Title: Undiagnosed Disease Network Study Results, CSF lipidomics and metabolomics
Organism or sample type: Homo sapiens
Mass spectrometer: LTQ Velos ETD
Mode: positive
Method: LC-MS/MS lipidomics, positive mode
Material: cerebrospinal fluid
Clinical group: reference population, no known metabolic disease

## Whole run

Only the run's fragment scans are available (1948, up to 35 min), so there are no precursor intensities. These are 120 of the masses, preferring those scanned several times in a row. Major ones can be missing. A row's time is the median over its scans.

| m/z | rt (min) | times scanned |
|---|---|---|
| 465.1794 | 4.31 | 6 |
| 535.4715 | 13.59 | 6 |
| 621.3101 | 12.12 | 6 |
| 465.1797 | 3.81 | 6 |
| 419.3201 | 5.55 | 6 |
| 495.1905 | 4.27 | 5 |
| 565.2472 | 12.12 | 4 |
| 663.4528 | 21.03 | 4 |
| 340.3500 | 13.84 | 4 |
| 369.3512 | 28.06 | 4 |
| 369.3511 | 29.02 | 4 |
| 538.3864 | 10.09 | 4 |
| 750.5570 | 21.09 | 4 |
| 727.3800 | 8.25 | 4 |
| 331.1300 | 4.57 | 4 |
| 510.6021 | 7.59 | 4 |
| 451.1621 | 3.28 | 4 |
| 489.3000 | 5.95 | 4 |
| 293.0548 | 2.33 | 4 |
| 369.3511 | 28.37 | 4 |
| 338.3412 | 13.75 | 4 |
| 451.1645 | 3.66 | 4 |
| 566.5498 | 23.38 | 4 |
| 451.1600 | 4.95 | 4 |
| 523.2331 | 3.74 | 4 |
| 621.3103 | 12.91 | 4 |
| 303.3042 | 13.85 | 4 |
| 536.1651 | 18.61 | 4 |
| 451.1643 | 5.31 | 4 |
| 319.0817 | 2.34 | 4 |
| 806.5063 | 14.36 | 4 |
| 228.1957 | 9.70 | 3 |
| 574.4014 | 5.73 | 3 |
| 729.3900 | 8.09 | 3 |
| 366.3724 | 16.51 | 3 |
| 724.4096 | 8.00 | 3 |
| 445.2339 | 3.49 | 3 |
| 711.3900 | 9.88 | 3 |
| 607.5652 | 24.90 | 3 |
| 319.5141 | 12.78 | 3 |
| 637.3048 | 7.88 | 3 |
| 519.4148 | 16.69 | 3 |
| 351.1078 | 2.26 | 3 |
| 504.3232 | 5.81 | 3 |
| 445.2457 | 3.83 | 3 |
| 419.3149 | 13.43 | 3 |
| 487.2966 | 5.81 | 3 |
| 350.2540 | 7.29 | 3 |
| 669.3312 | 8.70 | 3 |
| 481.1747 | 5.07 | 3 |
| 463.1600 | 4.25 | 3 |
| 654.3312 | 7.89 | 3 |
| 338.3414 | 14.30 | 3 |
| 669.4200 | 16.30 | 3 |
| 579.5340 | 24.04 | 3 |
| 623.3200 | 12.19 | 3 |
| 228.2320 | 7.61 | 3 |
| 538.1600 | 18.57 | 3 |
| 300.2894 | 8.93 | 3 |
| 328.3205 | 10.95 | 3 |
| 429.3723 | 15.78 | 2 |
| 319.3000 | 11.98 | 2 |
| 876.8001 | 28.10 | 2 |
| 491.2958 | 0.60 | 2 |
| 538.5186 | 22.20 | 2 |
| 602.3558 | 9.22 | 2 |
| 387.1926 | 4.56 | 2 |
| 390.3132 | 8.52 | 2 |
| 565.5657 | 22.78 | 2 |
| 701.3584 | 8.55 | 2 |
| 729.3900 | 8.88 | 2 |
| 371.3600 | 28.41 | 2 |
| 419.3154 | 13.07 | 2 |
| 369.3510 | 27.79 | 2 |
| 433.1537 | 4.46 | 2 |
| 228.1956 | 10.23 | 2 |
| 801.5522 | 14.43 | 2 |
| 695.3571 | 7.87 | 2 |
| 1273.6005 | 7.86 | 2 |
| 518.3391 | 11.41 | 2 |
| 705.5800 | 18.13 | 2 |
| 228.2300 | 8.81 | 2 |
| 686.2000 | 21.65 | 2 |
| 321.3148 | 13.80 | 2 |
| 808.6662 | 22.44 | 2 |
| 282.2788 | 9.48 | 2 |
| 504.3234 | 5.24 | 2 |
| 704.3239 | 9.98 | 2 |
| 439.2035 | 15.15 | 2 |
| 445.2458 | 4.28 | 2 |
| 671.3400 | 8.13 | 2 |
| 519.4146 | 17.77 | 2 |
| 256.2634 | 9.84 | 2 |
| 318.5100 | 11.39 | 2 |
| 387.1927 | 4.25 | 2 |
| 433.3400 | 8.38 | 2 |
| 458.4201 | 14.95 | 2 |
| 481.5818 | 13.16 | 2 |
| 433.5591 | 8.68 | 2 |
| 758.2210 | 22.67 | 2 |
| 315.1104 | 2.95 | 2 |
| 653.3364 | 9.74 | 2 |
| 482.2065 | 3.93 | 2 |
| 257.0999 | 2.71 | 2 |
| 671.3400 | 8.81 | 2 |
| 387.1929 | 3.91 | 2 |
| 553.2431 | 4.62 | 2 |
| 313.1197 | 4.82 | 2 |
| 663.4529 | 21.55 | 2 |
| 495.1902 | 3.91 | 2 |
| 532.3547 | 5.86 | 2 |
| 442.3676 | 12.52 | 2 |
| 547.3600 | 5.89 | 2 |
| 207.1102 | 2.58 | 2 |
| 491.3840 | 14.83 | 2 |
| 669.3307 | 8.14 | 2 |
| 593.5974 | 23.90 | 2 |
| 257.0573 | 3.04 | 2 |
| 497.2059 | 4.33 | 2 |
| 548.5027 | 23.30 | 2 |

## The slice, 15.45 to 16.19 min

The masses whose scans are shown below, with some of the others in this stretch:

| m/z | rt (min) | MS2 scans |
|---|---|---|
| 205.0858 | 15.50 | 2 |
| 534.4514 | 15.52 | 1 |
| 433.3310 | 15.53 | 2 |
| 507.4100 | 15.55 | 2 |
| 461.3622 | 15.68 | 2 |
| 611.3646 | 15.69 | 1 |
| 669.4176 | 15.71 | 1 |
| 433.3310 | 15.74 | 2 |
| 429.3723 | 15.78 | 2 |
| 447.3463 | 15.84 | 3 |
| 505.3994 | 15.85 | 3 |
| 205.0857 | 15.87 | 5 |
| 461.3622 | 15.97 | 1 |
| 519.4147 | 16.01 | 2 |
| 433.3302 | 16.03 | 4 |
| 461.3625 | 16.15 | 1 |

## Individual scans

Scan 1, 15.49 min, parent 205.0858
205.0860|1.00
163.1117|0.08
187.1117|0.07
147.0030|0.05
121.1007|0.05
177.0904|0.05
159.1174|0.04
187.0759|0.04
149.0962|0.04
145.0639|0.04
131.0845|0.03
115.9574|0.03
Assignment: Ion formula probably C12H13O3+. This scan alone may not settle the call.

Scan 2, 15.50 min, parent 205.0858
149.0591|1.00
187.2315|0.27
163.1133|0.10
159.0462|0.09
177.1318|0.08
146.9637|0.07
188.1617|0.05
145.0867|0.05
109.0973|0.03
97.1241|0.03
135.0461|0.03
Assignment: Ion formula probably C12H13O3+.
Fragment ions: 149.0591 C9H9O2+ (loss of C3H4O)

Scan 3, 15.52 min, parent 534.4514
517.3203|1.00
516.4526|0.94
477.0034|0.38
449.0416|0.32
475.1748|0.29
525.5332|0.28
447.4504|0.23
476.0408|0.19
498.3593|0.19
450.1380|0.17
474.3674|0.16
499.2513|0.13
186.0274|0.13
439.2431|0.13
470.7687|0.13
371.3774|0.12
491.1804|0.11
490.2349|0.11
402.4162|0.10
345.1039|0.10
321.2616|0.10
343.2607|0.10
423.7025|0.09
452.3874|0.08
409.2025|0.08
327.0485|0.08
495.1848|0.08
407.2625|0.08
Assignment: Ion formula probably C33H60NO4+. This scan alone may not settle the call. Much of the strong signal is not assigned to this ion.

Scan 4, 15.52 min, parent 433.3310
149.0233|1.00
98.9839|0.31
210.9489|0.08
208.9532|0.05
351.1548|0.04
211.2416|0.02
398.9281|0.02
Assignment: Ion formula probably C27H45O4+.
Ranked candidates for C27H44O4 [M+H]+: 2-O-decyl 1-O-nonyl benzene-1,2-dicarboxylate, CCCCCCCCCCOC(=O)c1ccccc1C(=O)OCCCCCCCCC: 16%; other: 84%
Fragment ions: 149.0233 C8H5O3+

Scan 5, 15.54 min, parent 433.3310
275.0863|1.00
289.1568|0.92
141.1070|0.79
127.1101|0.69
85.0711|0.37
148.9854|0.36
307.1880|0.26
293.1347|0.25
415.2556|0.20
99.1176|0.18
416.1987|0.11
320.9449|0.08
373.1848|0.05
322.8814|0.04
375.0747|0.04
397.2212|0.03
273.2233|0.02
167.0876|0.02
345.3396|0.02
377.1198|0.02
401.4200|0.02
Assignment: Ion formula probably C27H45O4+. Much of the strong signal is not assigned to this ion.

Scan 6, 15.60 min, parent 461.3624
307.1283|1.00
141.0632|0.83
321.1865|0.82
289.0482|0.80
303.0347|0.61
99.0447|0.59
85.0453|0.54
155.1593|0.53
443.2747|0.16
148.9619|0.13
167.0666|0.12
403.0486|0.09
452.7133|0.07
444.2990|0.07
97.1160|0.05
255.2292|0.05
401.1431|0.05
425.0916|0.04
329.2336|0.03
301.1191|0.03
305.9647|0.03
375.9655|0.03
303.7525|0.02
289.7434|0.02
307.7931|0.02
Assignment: Composition C29H49O4+; not identified further. This scan alone may not settle the call. Much of the strong signal is not assigned to this ion.

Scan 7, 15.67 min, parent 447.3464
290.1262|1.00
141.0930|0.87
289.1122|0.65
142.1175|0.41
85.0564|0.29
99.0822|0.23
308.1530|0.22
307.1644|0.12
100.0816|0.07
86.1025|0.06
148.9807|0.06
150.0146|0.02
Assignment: Ion formula probably C28H47O4+. Much of the strong signal is not assigned to this ion.

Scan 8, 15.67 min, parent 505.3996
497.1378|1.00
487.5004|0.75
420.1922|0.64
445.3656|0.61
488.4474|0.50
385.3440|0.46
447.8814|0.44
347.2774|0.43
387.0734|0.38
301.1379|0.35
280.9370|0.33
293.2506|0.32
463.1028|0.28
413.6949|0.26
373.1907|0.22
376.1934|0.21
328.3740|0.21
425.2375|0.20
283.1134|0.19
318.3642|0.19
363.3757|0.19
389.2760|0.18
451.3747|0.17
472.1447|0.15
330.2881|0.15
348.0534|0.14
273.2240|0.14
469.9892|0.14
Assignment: Ion formula probably C30H53N2O4+. This scan alone may not settle the call. Much of the strong signal is not assigned to this ion.

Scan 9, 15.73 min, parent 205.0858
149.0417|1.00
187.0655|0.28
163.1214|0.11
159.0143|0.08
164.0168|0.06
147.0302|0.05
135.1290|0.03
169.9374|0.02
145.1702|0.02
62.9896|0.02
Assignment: Ion formula probably C12H13O3+. Much of the strong signal is not assigned to this ion.

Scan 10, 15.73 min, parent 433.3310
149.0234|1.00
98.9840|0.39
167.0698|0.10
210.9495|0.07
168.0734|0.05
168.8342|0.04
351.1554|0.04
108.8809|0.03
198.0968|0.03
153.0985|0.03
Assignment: Ion formula probably C27H45O4+. This scan alone may not settle the call.
Fragment ions: 149.0234 C8H5O3+; 167.0698 C9H11O3+

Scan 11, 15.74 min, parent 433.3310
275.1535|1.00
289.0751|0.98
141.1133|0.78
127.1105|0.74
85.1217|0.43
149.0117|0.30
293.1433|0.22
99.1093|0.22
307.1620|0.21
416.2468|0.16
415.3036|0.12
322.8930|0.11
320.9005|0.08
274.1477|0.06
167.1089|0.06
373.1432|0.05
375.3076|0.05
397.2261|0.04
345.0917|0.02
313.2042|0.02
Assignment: Ion formula probably C27H45O4+. This scan alone may not settle the call. Much of the strong signal is not assigned to this ion.

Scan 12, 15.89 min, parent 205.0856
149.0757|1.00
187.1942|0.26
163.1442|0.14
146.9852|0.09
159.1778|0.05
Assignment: Composition C12H13O3+; not identified further. This scan alone may not settle the call. Much of the strong signal is not assigned to this ion.

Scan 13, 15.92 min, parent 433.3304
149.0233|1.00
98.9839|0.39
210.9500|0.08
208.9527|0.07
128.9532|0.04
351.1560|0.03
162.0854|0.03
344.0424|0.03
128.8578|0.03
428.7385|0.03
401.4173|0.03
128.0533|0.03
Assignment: Ion formula probably C27H45O4+.
Ranked candidates for C27H44O4 [M+H]+: 2-O-decyl 1-O-nonyl benzene-1,2-dicarboxylate, CCCCCCCCCCOC(=O)c1ccccc1C(=O)OCCCCCCCCC: 16%; other: 84%
Fragment ions: 149.0233 C8H5O3+

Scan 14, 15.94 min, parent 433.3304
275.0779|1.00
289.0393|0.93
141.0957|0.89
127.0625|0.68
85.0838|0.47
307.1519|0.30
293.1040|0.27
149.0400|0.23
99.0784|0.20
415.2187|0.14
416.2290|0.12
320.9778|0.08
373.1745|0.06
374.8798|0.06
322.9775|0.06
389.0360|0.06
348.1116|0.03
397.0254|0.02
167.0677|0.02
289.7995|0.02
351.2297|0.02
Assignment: Ion formula probably C27H45O4+. This scan alone may not settle the call. Much of the strong signal is not assigned to this ion.

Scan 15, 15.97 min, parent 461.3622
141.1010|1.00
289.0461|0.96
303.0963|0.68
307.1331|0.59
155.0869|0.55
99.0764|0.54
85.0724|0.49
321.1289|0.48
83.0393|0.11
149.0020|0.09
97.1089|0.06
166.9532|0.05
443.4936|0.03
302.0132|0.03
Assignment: Composition C29H49O4+; not identified further. This scan alone may not settle the call. Much of the strong signal is not assigned to this ion.

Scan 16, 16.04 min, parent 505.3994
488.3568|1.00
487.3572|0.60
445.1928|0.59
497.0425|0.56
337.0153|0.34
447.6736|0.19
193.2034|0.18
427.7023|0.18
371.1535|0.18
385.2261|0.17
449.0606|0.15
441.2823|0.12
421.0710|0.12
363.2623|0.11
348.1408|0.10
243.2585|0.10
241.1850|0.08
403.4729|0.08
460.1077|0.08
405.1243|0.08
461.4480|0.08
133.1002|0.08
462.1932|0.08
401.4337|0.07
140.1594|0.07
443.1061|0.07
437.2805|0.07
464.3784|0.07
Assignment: Ion formula probably C30H53N2O4+. This scan alone may not settle the call. Much of the strong signal is not assigned to this ion.

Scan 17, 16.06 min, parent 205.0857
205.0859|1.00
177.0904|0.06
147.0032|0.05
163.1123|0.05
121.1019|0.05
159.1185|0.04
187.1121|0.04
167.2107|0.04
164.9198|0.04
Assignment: Ion formula probably C12H13O3+. This scan alone may not settle the call.

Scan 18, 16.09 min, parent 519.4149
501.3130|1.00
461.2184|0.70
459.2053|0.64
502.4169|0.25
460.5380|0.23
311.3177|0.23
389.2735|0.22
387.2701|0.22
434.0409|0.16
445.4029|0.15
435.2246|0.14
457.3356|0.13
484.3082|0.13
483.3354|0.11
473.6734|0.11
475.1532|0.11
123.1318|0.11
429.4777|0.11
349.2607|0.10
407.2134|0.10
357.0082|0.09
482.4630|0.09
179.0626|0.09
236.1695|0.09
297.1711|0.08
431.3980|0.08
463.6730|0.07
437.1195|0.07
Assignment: Ion formula probably C31H55N2O4+. This scan alone may not settle the call. Much of the strong signal is not assigned to this ion.

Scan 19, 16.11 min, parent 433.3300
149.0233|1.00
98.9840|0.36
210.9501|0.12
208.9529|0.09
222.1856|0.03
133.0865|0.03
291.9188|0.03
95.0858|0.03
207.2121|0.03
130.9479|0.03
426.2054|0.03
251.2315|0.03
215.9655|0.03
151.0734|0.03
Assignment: Ion formula probably C27H45O4+.
Ranked candidates for C27H44O4 [M+H]+: 2-O-decyl 1-O-nonyl benzene-1,2-dicarboxylate, CCCCCCCCCCOC(=O)c1ccccc1C(=O)OCCCCCCCCC: 16%; other: 84%
Fragment ions: 149.0233 C8H5O3+

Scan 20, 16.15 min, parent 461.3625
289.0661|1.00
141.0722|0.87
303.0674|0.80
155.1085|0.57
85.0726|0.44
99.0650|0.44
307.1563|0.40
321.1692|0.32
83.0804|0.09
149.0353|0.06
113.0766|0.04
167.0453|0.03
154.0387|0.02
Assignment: Composition C29H49O4+; not identified further. This scan alone may not settle the call. Much of the strong signal is not assigned to this ion.

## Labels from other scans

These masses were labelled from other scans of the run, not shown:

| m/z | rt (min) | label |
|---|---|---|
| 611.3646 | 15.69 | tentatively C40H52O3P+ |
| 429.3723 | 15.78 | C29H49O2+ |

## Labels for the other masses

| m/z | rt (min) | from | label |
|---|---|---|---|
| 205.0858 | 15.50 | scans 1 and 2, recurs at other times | tentatively C12H13O3+ (perhaps background, or a peak's tail) |
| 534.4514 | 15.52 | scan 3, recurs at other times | tentatively C33H60NO4+ (the spectrum may be mixed) (perhaps background, or a peak's tail) |
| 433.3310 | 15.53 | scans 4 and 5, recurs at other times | tentatively C27H45O4+ (perhaps background, or a peak's tail) |
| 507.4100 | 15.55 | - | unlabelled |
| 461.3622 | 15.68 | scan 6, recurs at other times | probably C29H49O4+ (the spectrum may be mixed) (perhaps background, or a peak's tail) |
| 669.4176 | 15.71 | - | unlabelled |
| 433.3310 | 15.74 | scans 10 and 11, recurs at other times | tentatively C27H45O4+ (perhaps background, or a peak's tail) |
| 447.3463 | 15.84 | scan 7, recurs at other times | tentatively C28H47O4+ (the spectrum may be mixed) (perhaps background, or a peak's tail) |
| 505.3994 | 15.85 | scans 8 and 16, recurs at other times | tentatively C30H53N2O4+ (the spectrum may be mixed) (perhaps background, or a peak's tail) |
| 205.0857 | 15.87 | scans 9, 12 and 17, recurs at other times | tentatively C12H13O3+ (the spectrum may be mixed) (perhaps background, or a peak's tail) |
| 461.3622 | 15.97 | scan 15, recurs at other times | probably C29H49O4+ (the spectrum may be mixed) (perhaps background, or a peak's tail) |
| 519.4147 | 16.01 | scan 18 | tentatively C31H55N2O4+ (the spectrum may be mixed) |
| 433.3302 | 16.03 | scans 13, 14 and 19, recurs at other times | tentatively C27H45O4+ (perhaps background, or a peak's tail) |
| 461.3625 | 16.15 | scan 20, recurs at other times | probably C29H49O4+ (the spectrum may be mixed) (perhaps background, or a peak's tail) |